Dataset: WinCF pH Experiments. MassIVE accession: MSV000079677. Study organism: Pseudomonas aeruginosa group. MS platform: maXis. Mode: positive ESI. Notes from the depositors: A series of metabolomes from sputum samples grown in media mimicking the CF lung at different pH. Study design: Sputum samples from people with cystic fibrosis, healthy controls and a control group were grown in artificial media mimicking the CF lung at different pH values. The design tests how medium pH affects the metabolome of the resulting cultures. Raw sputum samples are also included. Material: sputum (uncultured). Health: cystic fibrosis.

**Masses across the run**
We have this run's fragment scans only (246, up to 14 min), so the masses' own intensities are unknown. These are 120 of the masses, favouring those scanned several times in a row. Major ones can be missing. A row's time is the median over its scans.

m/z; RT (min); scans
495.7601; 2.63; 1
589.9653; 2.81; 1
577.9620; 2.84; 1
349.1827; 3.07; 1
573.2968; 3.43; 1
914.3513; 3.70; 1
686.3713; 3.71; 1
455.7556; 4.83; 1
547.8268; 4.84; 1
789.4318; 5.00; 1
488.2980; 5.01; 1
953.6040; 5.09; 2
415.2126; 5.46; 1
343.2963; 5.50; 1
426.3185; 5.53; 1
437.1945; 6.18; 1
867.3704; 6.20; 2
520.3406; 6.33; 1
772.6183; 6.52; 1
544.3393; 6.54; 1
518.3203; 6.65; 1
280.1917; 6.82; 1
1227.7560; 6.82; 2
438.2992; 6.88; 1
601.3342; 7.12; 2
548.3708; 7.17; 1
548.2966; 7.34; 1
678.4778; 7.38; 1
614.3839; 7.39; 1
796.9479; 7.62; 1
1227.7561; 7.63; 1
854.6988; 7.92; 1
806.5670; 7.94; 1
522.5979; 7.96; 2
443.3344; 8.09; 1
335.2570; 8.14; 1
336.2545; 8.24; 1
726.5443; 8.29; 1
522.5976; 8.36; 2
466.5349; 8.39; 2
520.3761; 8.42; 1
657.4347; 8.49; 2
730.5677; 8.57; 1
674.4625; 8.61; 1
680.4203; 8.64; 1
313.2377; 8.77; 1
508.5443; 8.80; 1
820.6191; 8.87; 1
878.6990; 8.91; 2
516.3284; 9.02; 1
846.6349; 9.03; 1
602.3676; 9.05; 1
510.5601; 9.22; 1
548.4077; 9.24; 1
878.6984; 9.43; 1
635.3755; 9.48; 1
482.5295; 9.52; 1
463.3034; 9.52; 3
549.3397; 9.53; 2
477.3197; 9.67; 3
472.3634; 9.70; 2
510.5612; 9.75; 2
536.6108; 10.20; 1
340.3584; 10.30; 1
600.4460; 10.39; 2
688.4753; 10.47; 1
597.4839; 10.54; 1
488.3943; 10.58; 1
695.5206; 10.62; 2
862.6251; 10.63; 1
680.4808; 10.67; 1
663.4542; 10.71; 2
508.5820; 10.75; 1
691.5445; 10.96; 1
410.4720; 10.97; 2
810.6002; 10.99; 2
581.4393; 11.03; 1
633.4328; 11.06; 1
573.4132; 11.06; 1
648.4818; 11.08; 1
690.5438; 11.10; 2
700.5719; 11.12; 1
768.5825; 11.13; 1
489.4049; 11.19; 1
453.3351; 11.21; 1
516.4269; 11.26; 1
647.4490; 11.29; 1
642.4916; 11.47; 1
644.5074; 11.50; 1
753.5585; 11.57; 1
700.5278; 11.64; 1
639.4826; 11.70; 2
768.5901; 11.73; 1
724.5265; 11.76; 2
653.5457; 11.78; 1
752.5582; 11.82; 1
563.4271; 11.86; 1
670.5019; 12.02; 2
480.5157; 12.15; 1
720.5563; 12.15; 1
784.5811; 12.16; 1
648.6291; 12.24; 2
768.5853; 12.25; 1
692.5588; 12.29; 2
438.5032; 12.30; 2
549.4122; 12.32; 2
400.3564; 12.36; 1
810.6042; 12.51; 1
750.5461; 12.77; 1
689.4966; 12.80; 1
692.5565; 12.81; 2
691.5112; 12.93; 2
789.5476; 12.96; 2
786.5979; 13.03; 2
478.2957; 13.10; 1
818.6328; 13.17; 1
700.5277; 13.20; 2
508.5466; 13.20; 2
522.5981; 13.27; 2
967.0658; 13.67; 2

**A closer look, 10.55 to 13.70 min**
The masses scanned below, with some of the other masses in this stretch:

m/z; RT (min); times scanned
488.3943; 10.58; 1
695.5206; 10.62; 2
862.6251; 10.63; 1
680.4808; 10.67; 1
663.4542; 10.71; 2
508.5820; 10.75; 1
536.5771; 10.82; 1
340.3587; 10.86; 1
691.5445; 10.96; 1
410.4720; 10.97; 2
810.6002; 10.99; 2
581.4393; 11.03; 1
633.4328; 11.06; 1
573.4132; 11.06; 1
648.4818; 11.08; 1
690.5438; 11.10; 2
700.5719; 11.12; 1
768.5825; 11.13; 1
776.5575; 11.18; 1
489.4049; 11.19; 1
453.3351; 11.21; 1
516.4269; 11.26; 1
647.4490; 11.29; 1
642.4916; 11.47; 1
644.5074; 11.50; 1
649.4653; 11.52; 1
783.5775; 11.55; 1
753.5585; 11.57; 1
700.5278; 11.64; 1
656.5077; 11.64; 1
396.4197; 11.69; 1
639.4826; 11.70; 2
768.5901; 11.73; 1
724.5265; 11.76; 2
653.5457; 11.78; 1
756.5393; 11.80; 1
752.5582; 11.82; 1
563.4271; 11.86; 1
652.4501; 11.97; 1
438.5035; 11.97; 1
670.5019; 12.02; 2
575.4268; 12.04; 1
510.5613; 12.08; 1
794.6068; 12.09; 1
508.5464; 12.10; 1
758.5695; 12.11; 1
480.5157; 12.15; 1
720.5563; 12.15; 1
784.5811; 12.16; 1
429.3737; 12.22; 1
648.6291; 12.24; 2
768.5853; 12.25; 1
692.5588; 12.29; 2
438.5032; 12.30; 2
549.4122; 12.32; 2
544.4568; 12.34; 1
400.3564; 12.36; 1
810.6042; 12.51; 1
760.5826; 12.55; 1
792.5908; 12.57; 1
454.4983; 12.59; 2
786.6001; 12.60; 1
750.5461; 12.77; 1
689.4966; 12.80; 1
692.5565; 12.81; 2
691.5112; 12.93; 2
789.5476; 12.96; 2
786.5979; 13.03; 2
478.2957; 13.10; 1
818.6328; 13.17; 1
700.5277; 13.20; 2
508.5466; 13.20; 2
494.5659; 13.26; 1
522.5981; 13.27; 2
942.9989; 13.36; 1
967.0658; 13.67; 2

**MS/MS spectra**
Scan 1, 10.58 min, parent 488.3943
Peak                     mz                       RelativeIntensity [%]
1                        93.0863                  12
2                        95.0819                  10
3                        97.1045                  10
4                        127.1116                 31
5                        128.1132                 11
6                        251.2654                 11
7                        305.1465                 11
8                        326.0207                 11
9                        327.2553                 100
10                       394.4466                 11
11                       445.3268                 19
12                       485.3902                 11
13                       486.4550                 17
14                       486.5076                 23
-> Composition C27H54NO6+; not identified further. Some main peaks are unassigned, so the spectrum may be mixed.

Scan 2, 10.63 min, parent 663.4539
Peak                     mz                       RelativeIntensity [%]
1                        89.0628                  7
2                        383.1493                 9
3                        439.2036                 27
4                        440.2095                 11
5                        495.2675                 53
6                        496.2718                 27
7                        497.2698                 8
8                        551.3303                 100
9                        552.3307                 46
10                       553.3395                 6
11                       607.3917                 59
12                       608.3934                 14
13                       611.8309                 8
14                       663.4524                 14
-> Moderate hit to Tris(2,4-di-tert-butylphenyl)phosphate, CC(C)(C)c1ccc(OP(=O)(Oc2ccc(C(C)(C)C)cc2C(C)(C)C)Oc2ccc(C(C)(C)C)cc2C(C)(C)C)c(C(C)(C)C)c1; C42H63O4P as [M+H]+. The formula is firmer than the structure.
Peak formulas, by exact mass:
  663.4524 = C42H64O4P+ precursor
  607.3917 = C38H56O4P+ (loss of C4H8)
  551.3303 = C34H48O4P+
  496.2718 = C30H41O4P+•
  495.2675 = C30H40O4P+
  439.2036 = C26H32O4P+

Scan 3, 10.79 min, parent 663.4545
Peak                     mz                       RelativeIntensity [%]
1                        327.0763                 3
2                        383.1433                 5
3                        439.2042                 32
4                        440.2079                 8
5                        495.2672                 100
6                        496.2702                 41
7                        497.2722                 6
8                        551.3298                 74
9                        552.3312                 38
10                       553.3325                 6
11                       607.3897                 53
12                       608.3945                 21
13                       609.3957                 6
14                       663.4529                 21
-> Neutral formula C42H63O4P ([M+H]+); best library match Tris(2,4-di-tert-butylphenyl)phosphate, SMILES CC(C)(C)c1ccc(OP(=O)(Oc2ccc(C(C)(C)C)cc2C(C)(C)C)Oc2ccc(C(C)(C)C)cc2C(C)(C)C)c(C(C)(C)C)c1.
Peak formulas, by exact mass:
  663.4529 = C42H64O4P+ precursor
  607.3897 = C38H56O4P+ (loss of C4H8)
  551.3298 = C34H48O4P+
  495.2672 = C30H40O4P+
  439.2042 = C26H32O4P+
  327.0763 = C18H16O4P+

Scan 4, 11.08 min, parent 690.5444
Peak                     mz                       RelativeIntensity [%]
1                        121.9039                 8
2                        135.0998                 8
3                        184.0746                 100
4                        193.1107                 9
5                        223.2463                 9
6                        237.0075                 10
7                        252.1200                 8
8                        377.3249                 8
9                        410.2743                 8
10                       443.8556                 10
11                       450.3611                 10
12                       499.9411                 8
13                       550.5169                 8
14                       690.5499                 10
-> ether phosphatidylcholine; PC O-30:1; C38H76NO7P; [M+H]+. Only the total of carbons and double bonds is known.
Peak formulas, by exact mass:
  690.5499 = C38H77NO7P+ precursor
  550.5169 = C35H68NO3+

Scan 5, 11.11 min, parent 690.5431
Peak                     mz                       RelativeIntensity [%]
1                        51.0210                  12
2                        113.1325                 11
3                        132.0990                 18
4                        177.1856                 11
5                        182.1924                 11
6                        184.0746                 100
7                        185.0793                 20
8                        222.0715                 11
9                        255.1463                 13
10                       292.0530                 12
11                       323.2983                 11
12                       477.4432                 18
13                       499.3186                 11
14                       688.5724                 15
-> Best ion formula, uncertain: C38H77NO7P+. Class: Glycerophospholipids.
Peak formulas, by exact mass:
  255.1463 = C13H21NO4+•
  113.1325 = C8H17+

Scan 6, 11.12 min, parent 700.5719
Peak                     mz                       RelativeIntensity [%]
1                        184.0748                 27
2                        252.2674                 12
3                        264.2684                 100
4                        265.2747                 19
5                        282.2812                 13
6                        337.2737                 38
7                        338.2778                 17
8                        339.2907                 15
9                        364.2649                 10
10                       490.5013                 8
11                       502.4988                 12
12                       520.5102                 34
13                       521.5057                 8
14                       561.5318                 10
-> [M+H]+ of HexCer 18:1;O2/16:0, C40H77NO8 (rule-based lipid annotation).
Peak formulas, by exact mass:
  521.5057 = C38H65+
  520.5102 = C34H66NO2+
  502.4988 = C34H64NO+
  364.2649 = C25H34NO+
  339.2907 = C21H39O3+
  337.2737 = C21H37O3+
  264.2684 = C18H34N+
  252.2674 = C17H34N+

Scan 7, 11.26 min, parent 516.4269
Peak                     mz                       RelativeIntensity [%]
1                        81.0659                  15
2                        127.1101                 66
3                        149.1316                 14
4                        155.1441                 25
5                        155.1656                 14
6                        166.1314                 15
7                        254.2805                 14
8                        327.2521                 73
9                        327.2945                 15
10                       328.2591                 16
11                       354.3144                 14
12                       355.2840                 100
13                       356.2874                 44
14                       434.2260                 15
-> Best ion formula, uncertain: C29H58NO6+.

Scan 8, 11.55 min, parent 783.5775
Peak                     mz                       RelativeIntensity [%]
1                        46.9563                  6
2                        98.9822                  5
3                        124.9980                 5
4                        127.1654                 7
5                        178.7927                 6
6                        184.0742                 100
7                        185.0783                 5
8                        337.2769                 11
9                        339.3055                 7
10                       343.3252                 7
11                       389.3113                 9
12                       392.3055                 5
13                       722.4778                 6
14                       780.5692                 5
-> Tentatively the lipid PC 36:4 (C44H80NO8P, [M+H]+). The selected precursor is its M+1 isotope peak.

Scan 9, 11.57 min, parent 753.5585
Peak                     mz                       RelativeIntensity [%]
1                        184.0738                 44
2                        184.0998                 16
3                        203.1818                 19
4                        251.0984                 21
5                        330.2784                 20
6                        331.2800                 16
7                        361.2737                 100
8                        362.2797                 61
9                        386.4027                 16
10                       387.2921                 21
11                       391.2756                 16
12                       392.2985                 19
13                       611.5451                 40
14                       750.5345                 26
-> Unknown.

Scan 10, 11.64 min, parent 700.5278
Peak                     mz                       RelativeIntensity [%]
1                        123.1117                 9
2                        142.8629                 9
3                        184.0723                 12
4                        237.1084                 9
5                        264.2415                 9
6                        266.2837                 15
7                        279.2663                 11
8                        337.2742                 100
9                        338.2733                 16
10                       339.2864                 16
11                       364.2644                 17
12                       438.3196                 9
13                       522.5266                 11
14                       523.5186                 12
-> Composition C39H75NO7P+; not identified further.
Peak formulas, by exact mass:
  522.5266 = C34H68NO2+
  364.2644 = C25H34NO+
  337.2742 = C21H37O3+
  279.2663 = C19H35O+
  266.2837 = C18H36N+

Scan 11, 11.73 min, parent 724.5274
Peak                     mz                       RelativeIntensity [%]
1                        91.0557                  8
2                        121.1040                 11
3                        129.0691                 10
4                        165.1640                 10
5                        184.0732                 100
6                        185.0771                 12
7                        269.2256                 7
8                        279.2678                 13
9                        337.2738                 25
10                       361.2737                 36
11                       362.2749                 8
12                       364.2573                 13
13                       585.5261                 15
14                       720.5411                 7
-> Best ion formula, uncertain: C41H75NO7P+. Class: Glycerophospholipids.
Peak formulas, by exact mass:
  585.5261 = C39H69O3+
  361.2737 = C23H37O3+
  337.2738 = C21H37O3+
  279.2678 = C19H35O+
  269.2256 = C20H29+
  165.1640 = C12H21+
  129.0691 = C10H9+

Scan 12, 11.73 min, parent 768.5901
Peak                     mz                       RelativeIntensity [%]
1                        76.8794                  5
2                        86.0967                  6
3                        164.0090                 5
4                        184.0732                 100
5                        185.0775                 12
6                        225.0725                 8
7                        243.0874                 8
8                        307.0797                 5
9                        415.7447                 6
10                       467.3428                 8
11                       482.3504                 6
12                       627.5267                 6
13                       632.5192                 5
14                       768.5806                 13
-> Level 3: PC O-36:4 | C44H82NO7P | [M+H]+.
Peak formulas, by exact mass:
  768.5806 = C44H83NO7P+ precursor
  632.5192 = C39H71NO3P+
  86.0967 = C5H12N+

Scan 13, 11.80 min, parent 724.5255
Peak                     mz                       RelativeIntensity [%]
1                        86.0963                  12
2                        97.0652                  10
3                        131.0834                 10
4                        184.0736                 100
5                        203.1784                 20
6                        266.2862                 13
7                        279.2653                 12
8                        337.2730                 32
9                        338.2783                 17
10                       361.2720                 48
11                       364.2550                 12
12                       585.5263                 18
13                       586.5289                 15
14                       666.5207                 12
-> Best ion formula, uncertain: C41H75NO7P+. Class: Glycerophospholipids.
Peak formulas, by exact mass:
  666.5207 = C39H73NO5P+ (loss of C2H2O2)
  585.5263 = C39H69O3+
  361.2720 = C23H37O3+
  337.2730 = C21H37O3+
  203.1784 = C15H23+
  97.0652 = C6H9O+
  86.0963 = C5H12N+

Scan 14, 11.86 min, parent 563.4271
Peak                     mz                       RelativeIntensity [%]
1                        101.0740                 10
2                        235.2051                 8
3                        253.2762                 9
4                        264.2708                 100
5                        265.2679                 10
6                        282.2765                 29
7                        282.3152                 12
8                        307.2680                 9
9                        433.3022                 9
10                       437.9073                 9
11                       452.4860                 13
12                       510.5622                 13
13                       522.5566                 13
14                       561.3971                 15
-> Best ion formula, uncertain: C29H59N2O8+.

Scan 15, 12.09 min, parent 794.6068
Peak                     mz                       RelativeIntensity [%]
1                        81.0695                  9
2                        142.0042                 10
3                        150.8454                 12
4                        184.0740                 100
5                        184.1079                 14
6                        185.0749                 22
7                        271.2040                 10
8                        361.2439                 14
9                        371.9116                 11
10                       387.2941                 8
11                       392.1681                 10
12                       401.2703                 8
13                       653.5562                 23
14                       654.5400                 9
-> [M+H]+ of PC O-38:5, C46H84NO7P (rule-based lipid annotation).
Peak formulas, by exact mass:
  654.5400 = C35H77NO7P+
  271.2040 = C19H27O+
  81.0695 = C6H9+

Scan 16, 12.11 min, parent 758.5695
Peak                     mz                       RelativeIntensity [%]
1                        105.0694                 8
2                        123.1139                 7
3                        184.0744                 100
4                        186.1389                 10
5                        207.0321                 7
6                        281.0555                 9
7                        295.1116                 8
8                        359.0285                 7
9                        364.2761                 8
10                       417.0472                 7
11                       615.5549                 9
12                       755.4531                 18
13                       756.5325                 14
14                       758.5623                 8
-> Composition C42H81NO8P+; not identified further. Class: Glycerophospholipids.
Peak formulas, by exact mass:
  758.5623 = C42H81NO8P+ precursor
  281.0555 = C13H14O5P+
  186.1389 = C14H18+•
  105.0694 = C8H9+

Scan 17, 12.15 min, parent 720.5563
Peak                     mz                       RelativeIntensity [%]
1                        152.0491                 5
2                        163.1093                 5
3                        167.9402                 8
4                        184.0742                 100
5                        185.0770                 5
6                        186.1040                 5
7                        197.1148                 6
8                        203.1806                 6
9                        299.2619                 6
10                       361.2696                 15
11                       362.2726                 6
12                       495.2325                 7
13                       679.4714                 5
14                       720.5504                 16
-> Level 3: PC 31:0 | C39H78NO8P | [M+H]+.
Peak formulas, by exact mass:
  720.5504 = C39H79NO8P+ precursor
  152.0491 = C11H6N+

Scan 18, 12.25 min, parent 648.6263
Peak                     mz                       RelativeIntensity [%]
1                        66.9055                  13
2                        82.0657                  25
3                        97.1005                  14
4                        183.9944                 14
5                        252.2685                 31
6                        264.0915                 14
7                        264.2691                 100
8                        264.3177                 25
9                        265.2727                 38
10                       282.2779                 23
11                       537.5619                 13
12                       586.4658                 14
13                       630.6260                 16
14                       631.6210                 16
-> [M+H]+ of Cer 18:1;O2/24:1, C42H81NO3 (rule-based lipid annotation). Double-bond positions are not determined.
Peak formulas, by exact mass:
  537.5619 = C36H73O2+
  282.2779 = C18H36NO+
  264.2691 = C18H34N+
  252.2685 = C17H34N+
  97.1005 = C7H13+
  82.0657 = C5H8N+

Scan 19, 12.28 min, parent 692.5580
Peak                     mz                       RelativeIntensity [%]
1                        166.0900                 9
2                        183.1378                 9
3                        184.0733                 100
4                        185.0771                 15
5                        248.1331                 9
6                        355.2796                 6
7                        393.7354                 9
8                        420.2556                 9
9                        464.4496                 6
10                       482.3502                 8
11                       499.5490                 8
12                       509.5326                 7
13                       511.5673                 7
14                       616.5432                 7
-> [M+H]+ of PC O-30:0, C38H78NO7P (rule-based lipid annotation). Only the total of carbons and double bonds is known.
Peak formulas, by exact mass:
  616.5432 = C36H75NO4P+ (loss of C2H4O3)
  183.1378 = C11H19O2+

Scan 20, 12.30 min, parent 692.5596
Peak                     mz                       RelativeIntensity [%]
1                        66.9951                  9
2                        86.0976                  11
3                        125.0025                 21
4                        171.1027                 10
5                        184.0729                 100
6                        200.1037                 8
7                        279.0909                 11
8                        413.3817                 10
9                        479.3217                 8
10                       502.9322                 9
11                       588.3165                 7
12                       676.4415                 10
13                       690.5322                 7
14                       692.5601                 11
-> Lipid: PC O-30:0 (C38H78NO7P, [M+H]+). Sum composition; the individual chains are not resolved.
Peak formulas, by exact mass:
  692.5601 = C38H79NO7P+ precursor
  200.1037 = C6H19NO4P+

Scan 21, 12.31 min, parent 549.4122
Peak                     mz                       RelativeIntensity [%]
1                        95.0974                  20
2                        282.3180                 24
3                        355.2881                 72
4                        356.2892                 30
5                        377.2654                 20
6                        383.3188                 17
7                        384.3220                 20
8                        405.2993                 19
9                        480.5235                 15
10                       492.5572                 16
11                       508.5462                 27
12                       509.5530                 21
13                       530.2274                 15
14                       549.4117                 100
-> Composition C31H58NaO6+; not identified further. This ion alone may not settle the call. Some main peaks are unassigned, so the spectrum may be mixed.

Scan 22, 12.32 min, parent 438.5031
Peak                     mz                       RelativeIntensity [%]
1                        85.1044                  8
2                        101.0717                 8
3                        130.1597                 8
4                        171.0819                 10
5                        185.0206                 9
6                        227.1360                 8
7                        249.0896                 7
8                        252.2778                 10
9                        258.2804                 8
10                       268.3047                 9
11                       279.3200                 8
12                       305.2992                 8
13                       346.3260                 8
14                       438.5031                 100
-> Best ion formula, uncertain: C30H64N+.

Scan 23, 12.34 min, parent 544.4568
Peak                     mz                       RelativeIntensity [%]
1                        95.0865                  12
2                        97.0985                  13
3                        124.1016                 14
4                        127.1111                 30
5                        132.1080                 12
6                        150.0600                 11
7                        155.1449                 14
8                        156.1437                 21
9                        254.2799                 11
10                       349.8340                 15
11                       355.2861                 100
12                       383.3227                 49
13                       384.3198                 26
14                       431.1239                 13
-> Likely formula C31H58O6 ([M+NH4]+, ion C31H62NO6+).

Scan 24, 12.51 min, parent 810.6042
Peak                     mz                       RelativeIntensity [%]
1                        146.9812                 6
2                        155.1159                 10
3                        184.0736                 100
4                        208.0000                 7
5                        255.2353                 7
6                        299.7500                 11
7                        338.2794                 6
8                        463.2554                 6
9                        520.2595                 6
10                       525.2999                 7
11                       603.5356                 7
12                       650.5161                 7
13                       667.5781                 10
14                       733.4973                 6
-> Best ion formula, uncertain: C46H85NO8P+. Class: Glycerophospholipids.
Peak formulas, by exact mass:
  667.5781 = C41H80O4P+
  603.5356 = C39H71O4+
  525.2999 = C28H46O7P+
  338.2794 = C17H41NO3P+
  208.0000 = C5H7NO6P+

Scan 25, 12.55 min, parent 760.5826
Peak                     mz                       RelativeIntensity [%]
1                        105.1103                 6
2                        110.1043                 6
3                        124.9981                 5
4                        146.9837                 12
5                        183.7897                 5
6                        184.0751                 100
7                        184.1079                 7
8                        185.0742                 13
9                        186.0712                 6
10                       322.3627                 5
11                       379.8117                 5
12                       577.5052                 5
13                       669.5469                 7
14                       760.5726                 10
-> Likely the lipid PC 34:1 (C42H82NO8P, [M+H]+).
Peak formulas, by exact mass:
  146.9837 = C4H4O4P+

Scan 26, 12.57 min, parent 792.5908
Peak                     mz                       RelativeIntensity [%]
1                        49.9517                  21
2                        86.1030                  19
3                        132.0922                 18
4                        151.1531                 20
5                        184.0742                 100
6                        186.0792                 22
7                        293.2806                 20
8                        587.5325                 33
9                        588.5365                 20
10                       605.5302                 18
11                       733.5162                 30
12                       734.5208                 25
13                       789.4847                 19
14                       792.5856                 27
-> Tentatively the lipid PC O-38:6 (C46H82NO7P, [M+H]+).
Peak formulas, by exact mass:
  792.5856 = C46H83NO7P+ precursor
  734.5208 = C43H75O7P+•
  733.5162 = C43H74O7P+ (loss of C3H9N)
  588.5365 = C38H70NO3+
  132.0922 = C10H12+•

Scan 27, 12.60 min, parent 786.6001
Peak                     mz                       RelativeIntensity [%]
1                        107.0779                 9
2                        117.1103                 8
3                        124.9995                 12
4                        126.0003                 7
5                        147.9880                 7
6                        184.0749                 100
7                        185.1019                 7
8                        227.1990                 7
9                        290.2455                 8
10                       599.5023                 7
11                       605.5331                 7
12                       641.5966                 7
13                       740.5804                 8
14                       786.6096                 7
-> Composition C44H85NO8P+; not identified further.
Peak formulas, by exact mass:
  641.5966 = C40H82O3P+
  227.1990 = C14H27O2+
  124.9995 = C2H6O4P+

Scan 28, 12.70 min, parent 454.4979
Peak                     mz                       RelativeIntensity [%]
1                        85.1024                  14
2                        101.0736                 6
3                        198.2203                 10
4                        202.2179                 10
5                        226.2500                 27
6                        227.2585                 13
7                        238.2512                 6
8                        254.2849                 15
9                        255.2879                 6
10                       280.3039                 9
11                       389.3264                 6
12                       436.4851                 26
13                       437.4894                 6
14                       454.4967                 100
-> Best ion formula, uncertain: C30H64NO+.

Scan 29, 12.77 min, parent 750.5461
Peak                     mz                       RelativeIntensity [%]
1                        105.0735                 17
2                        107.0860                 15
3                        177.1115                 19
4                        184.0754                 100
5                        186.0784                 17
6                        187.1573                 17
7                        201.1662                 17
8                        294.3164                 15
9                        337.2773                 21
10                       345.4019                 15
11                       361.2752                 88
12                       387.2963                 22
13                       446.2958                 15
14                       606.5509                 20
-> Fragments with one fitting formula: 107.0860 C8H11+.

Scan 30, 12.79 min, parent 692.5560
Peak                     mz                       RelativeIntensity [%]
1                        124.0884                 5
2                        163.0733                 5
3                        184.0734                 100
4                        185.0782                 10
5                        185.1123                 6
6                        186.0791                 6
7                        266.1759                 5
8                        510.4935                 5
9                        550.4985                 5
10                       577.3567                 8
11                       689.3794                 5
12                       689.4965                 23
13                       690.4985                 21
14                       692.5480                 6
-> Level 3: PC O-30:0 | C38H78NO7P | [M+H]+. Sum composition; the individual chains are not resolved.
Peak formulas, by exact mass:
  550.4985 = C31H69NO4P+
  266.1759 = C15H24NO3+

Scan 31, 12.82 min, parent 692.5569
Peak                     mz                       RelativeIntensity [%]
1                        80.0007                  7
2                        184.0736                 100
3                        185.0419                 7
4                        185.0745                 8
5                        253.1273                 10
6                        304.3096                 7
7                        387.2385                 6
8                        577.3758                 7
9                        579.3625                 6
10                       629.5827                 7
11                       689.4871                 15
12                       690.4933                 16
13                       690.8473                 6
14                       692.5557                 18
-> Level 3: PC O-30:0 | C38H78NO7P | [M+H]+.

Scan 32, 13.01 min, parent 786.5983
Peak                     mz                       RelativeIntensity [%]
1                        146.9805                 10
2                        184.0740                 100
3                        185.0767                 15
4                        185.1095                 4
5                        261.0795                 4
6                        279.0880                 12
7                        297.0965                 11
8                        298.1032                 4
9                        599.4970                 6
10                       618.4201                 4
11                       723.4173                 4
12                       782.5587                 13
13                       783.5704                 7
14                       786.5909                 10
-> Composition C44H85NO8P+; not identified further.
Peak formulas, by exact mass:
  786.5909 = C44H85NO8P+ precursor
  298.1032 = C10H21NO7P+

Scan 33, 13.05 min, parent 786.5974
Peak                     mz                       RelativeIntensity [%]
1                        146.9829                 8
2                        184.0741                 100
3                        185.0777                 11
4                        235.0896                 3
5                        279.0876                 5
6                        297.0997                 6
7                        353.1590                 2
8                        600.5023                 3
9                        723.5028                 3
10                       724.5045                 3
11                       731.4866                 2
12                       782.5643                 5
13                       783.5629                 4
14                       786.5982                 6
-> Best ion formula, uncertain: C44H85NO8P+.

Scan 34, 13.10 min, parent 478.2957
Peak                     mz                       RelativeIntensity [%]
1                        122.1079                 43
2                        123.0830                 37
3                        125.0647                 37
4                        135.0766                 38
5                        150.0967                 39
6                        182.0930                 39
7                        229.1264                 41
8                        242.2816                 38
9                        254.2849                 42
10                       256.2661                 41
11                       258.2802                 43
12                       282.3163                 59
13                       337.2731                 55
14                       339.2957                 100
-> LPE 18:2, C23H44NO7P, [M+H]+; lysophosphatidylethanolamine by its class-specific fragments. The chain is known only by its carbons and double bonds.
Peak formulas, by exact mass:
  337.2731 = C21H37O3+
  282.3163 = C19H40N+
  258.2802 = C16H36NO+
  254.2849 = C17H36N+
  182.0930 = C6H17NO3P+

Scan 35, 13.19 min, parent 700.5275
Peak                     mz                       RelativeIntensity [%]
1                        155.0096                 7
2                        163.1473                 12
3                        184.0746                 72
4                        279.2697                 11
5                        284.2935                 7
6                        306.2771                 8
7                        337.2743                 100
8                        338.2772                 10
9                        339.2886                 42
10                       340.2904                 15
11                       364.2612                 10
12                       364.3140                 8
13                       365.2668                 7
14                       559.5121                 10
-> Composition C39H75NO7P+; not identified further.
Peak formulas, by exact mass:
  365.2668 = C22H37O4+
  339.2886 = C21H39O3+
  337.2743 = C21H37O3+
  306.2771 = C20H36NO+
  284.2935 = C18H38NO+
  279.2697 = C19H35O+
  163.1473 = C12H19+
  155.0096 = C3H8O5P+

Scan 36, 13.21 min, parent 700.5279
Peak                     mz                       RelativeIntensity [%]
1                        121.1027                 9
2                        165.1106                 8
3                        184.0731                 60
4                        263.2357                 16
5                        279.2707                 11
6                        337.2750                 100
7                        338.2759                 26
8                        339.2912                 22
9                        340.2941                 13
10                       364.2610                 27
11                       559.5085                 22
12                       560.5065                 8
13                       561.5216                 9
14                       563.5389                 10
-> Composition C39H75NO7P+; not identified further.
Peak formulas, by exact mass:
  563.5389 = C37H71O3+
  561.5216 = C37H69O3+
  559.5085 = C37H67O3+
  337.2750 = C21H37O3+
  263.2357 = C18H31O+

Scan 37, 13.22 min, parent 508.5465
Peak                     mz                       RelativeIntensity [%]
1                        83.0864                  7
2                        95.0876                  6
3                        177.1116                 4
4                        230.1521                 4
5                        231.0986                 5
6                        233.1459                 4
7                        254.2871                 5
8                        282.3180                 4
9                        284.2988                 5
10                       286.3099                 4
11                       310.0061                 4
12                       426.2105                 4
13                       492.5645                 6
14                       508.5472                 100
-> Best ion formula, uncertain: C34H70NO+. This scan alone may not settle the call.

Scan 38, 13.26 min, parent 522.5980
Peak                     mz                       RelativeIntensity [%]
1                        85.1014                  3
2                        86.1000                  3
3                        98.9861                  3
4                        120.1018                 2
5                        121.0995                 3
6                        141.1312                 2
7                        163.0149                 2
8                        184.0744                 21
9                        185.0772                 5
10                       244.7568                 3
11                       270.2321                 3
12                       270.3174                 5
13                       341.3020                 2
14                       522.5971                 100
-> Fragments with one fitting formula: 120.1018 C5H14NO2+, 85.1014 C6H13+.

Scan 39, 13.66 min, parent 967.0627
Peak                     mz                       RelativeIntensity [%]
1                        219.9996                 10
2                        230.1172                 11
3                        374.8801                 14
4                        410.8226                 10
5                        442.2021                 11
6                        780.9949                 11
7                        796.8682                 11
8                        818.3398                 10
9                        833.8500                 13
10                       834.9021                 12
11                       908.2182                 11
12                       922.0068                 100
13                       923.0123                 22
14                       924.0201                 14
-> Mass differences fit C2H7N to 922.0068.

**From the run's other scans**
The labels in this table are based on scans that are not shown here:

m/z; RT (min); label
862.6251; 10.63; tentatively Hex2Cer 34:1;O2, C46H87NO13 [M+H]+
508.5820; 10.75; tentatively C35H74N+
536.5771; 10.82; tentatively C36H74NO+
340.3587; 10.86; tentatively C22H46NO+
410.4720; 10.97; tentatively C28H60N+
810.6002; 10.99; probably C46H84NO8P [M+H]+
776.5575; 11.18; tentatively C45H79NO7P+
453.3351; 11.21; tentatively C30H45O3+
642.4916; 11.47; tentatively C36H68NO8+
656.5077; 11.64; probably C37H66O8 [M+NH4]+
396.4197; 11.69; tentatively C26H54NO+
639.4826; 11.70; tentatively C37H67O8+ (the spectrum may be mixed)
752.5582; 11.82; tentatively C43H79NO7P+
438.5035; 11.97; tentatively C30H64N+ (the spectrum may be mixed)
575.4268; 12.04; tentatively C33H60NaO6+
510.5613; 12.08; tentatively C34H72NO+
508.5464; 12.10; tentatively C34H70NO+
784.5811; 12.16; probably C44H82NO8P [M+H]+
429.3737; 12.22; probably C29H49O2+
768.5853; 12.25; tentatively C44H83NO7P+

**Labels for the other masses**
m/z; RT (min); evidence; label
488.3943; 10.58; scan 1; probably C27H54NO6+ (the spectrum may be mixed)
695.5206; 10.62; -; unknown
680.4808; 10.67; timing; probably [M+NH4]+ of the molecule that gives 663.4542 (putatively Tris(2,4-di-tert-butylphenyl)phosphate), usually a lab contaminant
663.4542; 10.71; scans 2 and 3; putatively Tris(2,4-di-tert-butylphenyl)phosphate, C42H63O4P [M+H]+, usually a lab contaminant
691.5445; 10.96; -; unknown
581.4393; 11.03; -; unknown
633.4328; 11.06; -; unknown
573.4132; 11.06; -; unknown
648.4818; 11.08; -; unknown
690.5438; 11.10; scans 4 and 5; PC O-30:1, C38H76NO7P [M+H]+
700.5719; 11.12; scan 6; HexCer 18:1;O2/16:0, C40H77NO8 [M+H]+
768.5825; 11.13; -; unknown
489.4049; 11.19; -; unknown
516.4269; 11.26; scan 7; tentatively C29H58NO6+
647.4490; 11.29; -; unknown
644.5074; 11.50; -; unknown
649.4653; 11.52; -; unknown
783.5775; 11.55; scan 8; perhaps an isotope peak of C44H81NO8P+
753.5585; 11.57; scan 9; unknown
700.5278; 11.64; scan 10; C39H75NO7P+
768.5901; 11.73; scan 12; PC O-36:4, C44H82NO7P [M+H]+
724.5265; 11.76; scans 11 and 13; tentatively C41H75NO7P+
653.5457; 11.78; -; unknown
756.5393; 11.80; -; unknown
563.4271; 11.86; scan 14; tentatively C29H59N2O8+
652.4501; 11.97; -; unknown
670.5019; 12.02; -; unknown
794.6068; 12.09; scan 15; PC O-38:5, C46H84NO7P [M+H]+
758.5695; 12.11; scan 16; C42H81NO8P+
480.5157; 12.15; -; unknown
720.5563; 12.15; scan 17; PC 31:0, C39H78NO8P [M+H]+
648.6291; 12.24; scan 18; Cer 18:1;O2/24:1, C42H81NO3 [M+H]+
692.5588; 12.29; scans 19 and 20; PC O-30:0, C38H78NO7P [M+H]+
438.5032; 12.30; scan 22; tentatively C30H64N+
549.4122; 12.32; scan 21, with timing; probably [M+Na]+ of the molecule that gives 544.4568 (C31H58O6)
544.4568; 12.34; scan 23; probably C31H58O6 [M+NH4]+
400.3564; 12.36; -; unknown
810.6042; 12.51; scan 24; tentatively C46H85NO8P+
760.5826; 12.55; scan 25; likely PC 34:1, C42H82NO8P [M+H]+
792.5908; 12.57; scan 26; tentatively PC O-38:6, C46H82NO7P [M+H]+
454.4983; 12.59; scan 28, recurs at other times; tentatively C30H64NO+ (perhaps background, or a peak's tail)
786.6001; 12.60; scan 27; C44H85NO8P+
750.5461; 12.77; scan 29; unknown
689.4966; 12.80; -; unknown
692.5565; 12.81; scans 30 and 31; PC O-30:0, C38H78NO7P [M+H]+
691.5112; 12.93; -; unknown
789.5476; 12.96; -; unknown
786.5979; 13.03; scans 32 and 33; C44H85NO8P+
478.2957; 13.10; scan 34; LPE 18:2, C23H44NO7P [M+H]+
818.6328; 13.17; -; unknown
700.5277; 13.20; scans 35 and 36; C39H75NO7P+
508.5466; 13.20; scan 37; tentatively C34H70NO+
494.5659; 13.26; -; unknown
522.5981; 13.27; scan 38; unknown
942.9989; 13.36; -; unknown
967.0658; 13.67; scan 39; unknown

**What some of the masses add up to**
- At 10.71 min, 2 masses probably come from one molecule, putatively Tris(2,4-di-tert-butylphenyl)phosphate (C42H63O4P), usually a lab contaminant: 663.4542 [M+H]+ and 680.4808 [M+NH4]+.
- At 12.34 min, 2 masses probably come from one molecule, C31H58O6: 544.4568 [M+NH4]+ and 549.4122 [M+Na]+.